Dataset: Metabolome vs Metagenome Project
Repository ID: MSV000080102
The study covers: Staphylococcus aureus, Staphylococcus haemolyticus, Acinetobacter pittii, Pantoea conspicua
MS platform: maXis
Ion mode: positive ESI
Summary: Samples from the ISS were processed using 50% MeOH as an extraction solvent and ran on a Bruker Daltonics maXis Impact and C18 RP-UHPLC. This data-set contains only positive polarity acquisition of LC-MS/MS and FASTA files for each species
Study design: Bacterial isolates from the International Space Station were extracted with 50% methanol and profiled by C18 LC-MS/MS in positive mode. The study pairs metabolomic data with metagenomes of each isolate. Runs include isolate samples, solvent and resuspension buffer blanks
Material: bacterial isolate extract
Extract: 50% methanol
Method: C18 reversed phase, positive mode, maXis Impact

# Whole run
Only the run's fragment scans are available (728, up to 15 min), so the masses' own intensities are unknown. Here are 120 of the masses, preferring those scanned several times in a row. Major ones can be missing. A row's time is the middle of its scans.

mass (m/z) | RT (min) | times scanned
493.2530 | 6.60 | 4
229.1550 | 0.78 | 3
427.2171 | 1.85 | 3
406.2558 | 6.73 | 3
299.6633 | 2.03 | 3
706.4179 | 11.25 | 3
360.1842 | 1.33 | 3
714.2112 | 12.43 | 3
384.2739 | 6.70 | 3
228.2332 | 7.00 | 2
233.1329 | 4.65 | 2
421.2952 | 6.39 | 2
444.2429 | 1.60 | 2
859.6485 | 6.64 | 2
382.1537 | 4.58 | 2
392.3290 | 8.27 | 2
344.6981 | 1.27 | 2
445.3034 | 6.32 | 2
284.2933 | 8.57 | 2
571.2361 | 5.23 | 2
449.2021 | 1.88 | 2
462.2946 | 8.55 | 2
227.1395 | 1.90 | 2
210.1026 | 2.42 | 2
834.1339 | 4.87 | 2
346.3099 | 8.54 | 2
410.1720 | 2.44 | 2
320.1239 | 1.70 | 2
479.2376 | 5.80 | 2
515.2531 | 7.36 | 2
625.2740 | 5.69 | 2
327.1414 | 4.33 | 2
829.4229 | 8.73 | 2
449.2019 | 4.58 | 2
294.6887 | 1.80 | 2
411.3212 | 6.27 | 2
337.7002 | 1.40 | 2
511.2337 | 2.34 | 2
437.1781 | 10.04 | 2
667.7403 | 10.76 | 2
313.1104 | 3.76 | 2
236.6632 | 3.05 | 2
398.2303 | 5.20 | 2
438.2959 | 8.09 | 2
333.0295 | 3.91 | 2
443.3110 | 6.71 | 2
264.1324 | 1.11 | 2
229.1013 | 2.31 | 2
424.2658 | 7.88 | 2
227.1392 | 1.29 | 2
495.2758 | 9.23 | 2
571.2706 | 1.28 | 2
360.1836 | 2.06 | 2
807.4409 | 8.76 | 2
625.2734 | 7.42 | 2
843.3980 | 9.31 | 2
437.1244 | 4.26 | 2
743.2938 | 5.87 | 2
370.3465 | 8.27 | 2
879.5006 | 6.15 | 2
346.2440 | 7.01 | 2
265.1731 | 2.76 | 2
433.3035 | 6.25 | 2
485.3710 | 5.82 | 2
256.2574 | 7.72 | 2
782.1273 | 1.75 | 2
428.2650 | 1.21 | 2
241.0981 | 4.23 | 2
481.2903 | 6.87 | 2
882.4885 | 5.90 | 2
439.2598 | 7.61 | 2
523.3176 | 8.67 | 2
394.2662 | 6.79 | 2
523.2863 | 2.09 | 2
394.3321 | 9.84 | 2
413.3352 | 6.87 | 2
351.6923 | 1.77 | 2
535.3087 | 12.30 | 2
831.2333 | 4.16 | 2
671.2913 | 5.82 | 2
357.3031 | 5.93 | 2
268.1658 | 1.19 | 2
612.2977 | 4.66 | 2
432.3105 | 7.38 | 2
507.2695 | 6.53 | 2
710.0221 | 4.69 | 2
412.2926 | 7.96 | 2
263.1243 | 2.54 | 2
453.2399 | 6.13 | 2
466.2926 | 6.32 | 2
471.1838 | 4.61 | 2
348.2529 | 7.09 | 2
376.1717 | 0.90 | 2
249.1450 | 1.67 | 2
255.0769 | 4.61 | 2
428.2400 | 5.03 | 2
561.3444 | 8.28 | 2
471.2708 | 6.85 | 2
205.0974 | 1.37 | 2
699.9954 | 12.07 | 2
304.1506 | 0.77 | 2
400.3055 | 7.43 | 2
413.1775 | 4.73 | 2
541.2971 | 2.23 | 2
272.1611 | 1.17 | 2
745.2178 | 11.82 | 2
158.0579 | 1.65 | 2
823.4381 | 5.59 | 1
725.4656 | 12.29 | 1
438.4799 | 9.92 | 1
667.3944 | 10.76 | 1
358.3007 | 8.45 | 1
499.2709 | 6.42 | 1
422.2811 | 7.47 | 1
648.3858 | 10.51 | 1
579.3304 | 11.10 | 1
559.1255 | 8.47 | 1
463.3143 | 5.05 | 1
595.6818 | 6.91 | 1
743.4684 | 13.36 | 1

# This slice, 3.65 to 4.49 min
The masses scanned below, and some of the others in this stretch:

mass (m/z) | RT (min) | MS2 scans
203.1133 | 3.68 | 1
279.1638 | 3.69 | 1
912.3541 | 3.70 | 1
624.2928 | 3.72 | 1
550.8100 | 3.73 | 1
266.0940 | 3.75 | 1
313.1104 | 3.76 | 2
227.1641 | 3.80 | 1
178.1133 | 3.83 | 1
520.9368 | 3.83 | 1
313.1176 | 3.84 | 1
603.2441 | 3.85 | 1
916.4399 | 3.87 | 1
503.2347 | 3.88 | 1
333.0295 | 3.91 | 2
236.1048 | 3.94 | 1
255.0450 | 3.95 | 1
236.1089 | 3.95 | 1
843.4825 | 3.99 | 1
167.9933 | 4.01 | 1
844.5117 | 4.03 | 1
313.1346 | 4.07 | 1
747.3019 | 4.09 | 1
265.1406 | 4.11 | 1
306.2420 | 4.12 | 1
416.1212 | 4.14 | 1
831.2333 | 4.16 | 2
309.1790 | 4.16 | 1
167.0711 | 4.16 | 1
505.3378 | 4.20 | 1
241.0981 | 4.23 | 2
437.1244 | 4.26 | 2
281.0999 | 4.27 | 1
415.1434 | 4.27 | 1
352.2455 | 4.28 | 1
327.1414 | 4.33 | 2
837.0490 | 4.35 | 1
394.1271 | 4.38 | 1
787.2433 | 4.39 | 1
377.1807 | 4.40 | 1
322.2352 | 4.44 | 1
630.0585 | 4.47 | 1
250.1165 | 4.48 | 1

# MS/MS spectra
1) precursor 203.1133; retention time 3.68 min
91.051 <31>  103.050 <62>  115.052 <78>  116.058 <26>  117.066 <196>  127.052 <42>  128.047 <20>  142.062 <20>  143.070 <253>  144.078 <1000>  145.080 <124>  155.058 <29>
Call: Formula candidates: C7H15N4O3+, score 0.36. Low-mass fragments fit 143.070 C7H11O3+, 103.050 C3H7N2O2+.

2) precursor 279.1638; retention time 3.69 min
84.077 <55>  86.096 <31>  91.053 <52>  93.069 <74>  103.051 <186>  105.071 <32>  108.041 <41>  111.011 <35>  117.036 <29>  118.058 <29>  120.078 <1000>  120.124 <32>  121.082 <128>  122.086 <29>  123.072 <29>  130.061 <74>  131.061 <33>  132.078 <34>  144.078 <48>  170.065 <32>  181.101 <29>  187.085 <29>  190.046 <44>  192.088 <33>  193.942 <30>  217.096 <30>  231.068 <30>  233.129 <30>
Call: Unassigned.

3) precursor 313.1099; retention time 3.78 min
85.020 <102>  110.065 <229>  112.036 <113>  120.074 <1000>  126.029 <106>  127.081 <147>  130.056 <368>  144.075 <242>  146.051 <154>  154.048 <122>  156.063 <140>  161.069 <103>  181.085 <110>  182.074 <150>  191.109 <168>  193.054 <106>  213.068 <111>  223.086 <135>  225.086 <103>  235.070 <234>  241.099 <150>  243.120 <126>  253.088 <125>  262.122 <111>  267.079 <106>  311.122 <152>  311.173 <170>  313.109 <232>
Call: Neutral losses: C2H4O2 to 253.088. Low-mass fragments fit 144.075 C5H10N3O2+.

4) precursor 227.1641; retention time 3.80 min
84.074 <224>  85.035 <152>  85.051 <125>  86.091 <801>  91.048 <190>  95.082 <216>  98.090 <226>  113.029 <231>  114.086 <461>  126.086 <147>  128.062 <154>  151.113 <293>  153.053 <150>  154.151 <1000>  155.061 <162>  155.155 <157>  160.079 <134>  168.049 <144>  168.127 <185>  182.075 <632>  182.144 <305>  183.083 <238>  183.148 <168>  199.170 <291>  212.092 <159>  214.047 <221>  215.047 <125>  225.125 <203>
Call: Ion formula probably C13H23O3+. The call may need more than this one scan. Much of the strong signal is not assigned to this ion.

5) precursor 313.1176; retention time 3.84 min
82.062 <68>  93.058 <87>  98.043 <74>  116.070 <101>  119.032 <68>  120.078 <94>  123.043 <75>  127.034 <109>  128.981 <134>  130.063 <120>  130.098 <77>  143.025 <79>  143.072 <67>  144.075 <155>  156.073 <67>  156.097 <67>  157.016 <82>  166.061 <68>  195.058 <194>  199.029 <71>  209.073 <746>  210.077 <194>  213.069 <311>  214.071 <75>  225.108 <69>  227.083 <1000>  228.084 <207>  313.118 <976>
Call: Low-mass fragments fit 116.070 C5H10NO2+.

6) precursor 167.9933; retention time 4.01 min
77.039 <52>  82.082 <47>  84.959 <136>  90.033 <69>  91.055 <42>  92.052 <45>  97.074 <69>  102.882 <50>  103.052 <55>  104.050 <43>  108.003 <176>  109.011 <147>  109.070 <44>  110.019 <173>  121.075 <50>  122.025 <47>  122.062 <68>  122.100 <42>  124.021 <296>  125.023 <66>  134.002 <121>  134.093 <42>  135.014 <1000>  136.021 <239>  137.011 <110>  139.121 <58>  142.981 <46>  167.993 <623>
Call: Likely 2-Mercaptobenzothiazole, Sc1nc2ccccc2s1 (C7H5NS2, [M+H]+). Class: Benzothiazoles. A better scan would help confirm this.
Assigned peaks:
77.039 = C6H5+ phenyl
90.033 = C6H4N+ loss of CH2S2
108.003 = C6H4S+•
110.019 = C6H6S+•
124.021 = C6H6NS+ loss of CS
135.014 = C7H5NS+•
136.021 = C7H6NS+ loss of S
167.993 = C7H6NS2+ precursor
Possible structures for C7H5NS2 [M+H]+ (probability):
86% 2-Mercaptobenzothiazole, Sc1nc2ccccc2s1
14% none of these

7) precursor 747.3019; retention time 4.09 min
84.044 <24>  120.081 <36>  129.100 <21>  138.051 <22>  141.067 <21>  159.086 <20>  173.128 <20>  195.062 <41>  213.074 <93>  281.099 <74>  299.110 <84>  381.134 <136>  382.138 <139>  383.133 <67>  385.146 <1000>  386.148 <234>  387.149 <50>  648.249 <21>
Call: The ion is C32H52NaO18+.
Assigned peaks:
195.062 = C8H12NaO4+
281.099 = C12H18NaO6+
383.133 = C18H23O9+

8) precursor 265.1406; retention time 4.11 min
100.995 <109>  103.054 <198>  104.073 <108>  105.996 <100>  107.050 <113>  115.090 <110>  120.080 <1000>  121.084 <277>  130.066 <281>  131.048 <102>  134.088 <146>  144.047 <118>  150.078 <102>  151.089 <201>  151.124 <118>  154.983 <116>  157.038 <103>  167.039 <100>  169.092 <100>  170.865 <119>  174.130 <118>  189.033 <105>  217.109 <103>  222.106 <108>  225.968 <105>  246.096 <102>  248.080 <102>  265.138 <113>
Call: Low-mass fragments fit 120.080 C8H10N+. Possible markers: 120.080 (phenylalanine immonium).

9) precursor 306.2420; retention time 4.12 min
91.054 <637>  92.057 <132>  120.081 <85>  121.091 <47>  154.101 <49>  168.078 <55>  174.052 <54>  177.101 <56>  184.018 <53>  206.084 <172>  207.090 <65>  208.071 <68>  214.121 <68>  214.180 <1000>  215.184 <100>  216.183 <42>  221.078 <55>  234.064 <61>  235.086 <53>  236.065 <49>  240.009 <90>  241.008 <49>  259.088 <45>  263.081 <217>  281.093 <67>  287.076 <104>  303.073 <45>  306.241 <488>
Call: Ion formula probably C19H32NO2+.
Assigned peaks:
91.054 = C7H7+
120.081 = C8H10N+
214.180 = C12H24NO2+ loss of C7H8
306.241 = C19H32NO2+ precursor

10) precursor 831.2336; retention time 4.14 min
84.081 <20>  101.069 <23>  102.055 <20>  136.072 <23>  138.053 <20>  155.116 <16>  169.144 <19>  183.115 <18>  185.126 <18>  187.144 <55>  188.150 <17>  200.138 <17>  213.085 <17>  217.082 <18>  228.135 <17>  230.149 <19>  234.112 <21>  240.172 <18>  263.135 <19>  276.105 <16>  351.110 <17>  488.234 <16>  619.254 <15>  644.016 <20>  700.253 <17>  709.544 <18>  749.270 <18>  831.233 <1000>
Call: Low-mass fragments fit 169.144 C8H17N4+, 102.055 C4H8NO2+, 84.081 C5H10N+. Possible markers: 84.081 (lysine or pipecolate immonium).

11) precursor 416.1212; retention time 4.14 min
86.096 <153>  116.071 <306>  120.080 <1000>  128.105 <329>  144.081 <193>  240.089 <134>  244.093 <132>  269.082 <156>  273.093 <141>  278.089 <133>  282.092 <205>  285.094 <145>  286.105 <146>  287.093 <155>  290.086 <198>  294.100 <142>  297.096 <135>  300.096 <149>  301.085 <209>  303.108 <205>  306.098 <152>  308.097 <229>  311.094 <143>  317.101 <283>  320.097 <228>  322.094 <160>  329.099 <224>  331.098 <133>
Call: Neutral losses: C6H8O6 to 240.089. Low-mass fragments fit 144.081 C10H10N+, 120.080 C8H10N+, 116.071 C5H10NO2+, 86.096 C5H12N+. Possible markers: 120.080 (phenylalanine immonium), 86.096 (leucine or isoleucine immonium).

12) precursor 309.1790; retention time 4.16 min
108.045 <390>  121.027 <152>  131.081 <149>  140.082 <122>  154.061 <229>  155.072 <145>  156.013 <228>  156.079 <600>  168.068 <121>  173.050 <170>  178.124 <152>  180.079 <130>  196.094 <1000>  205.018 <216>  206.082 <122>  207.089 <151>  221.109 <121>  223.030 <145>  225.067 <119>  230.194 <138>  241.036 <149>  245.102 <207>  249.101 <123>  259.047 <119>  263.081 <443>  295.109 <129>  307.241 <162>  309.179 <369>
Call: Ion formula probably C14H26N2NaO4+. This ion alone may not settle the call.

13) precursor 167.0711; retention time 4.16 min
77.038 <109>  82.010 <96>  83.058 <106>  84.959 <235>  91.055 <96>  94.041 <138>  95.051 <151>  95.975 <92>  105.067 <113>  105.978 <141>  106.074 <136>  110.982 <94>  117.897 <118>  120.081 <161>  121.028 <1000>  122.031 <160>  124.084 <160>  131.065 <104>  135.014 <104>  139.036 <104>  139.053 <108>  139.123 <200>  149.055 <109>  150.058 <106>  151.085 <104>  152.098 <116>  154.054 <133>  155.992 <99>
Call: Neutral losses: C2H6O to 121.028. Low-mass fragments fit 91.055 C7H7+, 77.038 C6H5+.

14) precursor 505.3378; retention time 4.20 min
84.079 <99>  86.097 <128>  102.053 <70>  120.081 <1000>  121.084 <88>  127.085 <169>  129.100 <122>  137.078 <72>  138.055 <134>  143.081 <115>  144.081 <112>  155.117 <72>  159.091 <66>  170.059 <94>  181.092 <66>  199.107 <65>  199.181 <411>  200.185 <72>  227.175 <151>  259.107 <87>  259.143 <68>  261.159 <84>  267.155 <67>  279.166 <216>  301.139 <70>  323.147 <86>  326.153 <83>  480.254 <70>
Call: Ion C27H45N4O5+, likely [M+H]+ of C27H44N4O5; structure open. A better scan would help confirm this.
Assigned peaks:
86.097 = C5H12N+
120.081 = C8H10N+
127.085 = C6H11N2O+
138.055 = C7H8NO2+
143.081 = C6H11N2O2+
144.081 = C10H10N+
155.117 = C8H15N2O+
159.091 = C10H11N2+
170.059 = C11H8NO+
181.092 = C4H13N4O4+
199.107 = C9H15N2O3+
199.181 = C11H23N2O+
227.175 = C12H23N2O2+
259.107 = C14H15N2O3+
259.143 = C15H19N2O2+
261.159 = C15H21N2O2+
279.166 = C10H23N4O5+

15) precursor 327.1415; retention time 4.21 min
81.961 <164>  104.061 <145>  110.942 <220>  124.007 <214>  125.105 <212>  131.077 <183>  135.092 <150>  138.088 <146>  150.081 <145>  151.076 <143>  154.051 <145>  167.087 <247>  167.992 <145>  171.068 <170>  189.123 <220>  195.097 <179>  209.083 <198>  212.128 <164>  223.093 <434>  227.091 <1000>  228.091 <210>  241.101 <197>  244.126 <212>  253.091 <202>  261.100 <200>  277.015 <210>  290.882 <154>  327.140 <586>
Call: Ion formula probably C14H24NaO7+. The call may need more than this one scan.

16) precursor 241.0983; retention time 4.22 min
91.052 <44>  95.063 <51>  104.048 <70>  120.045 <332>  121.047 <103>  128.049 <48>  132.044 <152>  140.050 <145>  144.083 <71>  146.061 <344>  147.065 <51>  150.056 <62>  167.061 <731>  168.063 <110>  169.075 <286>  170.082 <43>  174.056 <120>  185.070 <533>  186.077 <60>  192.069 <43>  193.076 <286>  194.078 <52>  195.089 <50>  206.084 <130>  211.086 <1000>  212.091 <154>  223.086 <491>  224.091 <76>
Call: Ion C14H13N2O2+, likely [M+H]+ of C14H12N2O2; structure open. A better scan would help confirm this.
Assigned peaks:
128.049 = C9H6N+
132.044 = C8H6NO+
169.075 = C11H9N2+ loss of C3H4O2
185.070 = C11H9N2O+ loss of C3H4O
193.076 = C13H9N2+ loss of CH4O2
206.084 = C14H10N2+•
211.086 = C13H11N2O+ loss of CH2O
223.086 = C14H11N2O+ loss of H2O
Possible structures for C14H12N2O2 [M+H]+ (probability):
24% CCOC(=O)c1cc2c(cn1)[nH]c1ccccc12
6% 1-Ethoxycarbonyl-beta-carboline, CCOC(=O)c1nccc2c1[nH]c1ccccc12
70% none of these

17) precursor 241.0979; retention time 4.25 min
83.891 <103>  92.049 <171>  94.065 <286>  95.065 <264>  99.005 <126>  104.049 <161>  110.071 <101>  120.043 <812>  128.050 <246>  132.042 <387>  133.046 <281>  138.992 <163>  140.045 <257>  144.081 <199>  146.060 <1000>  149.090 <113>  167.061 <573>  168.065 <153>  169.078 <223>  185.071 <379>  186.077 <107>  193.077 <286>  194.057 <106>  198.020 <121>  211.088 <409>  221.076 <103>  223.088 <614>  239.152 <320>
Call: Ion formula probably C14H13N2O2+. A better scan would help confirm this.

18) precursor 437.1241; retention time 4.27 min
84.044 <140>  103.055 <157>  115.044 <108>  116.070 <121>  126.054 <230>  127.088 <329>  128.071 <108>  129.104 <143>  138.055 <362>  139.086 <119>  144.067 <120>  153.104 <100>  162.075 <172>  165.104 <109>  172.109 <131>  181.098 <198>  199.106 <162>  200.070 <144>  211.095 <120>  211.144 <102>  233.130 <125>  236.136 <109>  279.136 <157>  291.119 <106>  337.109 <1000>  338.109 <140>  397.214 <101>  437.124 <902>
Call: Low-mass fragments fit 138.055 C7H8NO2+, 128.071 C6H10NO2+, 116.070 C5H10NO2+, 84.044 C4H6NO+.

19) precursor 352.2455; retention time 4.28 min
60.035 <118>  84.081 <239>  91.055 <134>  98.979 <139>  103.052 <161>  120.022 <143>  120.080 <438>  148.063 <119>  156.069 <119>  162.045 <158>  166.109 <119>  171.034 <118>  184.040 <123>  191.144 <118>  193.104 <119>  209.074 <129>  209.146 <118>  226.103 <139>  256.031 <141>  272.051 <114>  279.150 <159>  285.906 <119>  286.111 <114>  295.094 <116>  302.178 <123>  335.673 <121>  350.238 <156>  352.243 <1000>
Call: Low-mass fragments fit 120.080 C8H10N+, 84.081 C5H10N+. Possible markers: 120.080 (phenylalanine immonium), 84.081 (lysine or pipecolate immonium).

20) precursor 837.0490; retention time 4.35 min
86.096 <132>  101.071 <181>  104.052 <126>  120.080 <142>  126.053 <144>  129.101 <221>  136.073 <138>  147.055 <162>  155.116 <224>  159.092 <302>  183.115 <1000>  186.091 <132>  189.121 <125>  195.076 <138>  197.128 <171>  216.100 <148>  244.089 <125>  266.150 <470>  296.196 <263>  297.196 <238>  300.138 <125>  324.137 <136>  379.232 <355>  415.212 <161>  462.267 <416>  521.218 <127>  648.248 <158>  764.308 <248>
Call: Low-mass fragments fit 120.080 C8H10N+, 101.071 C4H9N2O+, 86.096 C5H12N+.

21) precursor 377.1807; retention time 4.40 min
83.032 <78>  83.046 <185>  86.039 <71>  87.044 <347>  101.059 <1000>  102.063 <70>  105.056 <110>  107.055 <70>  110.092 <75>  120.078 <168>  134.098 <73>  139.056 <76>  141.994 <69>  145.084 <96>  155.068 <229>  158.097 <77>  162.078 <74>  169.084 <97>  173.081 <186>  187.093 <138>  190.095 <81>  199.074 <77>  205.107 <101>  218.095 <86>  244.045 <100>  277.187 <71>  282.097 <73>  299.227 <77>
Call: Ion C17H29O9+, likely [M+H]+ of C17H28O9; structure open.
Assigned peaks:
87.044 = C4H7O2+
101.059 = C5H9O2+
169.084 = C9H13O3+
173.081 = C8H13O4+
199.074 = C13H11O2+
205.107 = C9H17O5+
Possible structures for C17H28O9 [M+H]+ (probability):
11% COC(=O)CC(C)OC(=O)CC(C)OC(=O)CC(C)OC(=O)CC(C)O (in silico)
89% none of these

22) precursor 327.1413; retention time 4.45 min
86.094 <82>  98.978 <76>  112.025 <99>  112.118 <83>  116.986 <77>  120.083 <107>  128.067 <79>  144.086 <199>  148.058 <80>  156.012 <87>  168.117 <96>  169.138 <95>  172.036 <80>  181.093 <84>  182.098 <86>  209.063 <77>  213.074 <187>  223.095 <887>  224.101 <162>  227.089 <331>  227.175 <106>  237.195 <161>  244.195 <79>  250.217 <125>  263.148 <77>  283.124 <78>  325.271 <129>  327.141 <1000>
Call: Unknown.

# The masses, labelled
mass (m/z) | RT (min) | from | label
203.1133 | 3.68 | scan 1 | not assigned
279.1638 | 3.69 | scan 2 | not assigned
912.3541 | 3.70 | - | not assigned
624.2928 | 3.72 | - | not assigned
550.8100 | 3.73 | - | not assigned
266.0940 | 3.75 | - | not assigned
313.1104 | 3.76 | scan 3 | not assigned
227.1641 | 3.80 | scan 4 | tentatively C13H23O3+ (the spectrum may be mixed)
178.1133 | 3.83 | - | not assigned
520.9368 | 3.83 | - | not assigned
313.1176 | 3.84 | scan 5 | not assigned
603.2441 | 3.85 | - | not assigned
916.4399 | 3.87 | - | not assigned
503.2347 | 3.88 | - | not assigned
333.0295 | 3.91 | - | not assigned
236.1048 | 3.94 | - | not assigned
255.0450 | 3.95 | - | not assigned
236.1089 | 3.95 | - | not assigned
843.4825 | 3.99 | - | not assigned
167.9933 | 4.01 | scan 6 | likely 2-Mercaptobenzothiazole, C7H5NS2 [M+H]+, usually a lab contaminant
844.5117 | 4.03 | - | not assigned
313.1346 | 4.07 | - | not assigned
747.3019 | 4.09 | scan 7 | C32H52NaO18+
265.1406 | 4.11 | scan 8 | not assigned
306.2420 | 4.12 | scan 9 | tentatively C19H32NO2+
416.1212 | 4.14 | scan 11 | not assigned
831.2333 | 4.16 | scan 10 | not assigned
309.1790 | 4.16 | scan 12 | tentatively C14H26N2NaO4+
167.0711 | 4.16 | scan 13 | not assigned
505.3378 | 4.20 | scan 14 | probably C27H44N4O5 [M+H]+
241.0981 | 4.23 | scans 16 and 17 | probably C14H12N2O2 [M+H]+
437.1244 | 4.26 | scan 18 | not assigned
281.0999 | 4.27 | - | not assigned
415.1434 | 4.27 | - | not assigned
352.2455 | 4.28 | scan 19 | not assigned
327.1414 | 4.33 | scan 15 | tentatively C14H24NaO7+
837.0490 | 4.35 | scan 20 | not assigned
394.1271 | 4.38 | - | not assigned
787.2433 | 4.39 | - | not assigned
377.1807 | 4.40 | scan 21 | probably C17H28O9 [M+H]+
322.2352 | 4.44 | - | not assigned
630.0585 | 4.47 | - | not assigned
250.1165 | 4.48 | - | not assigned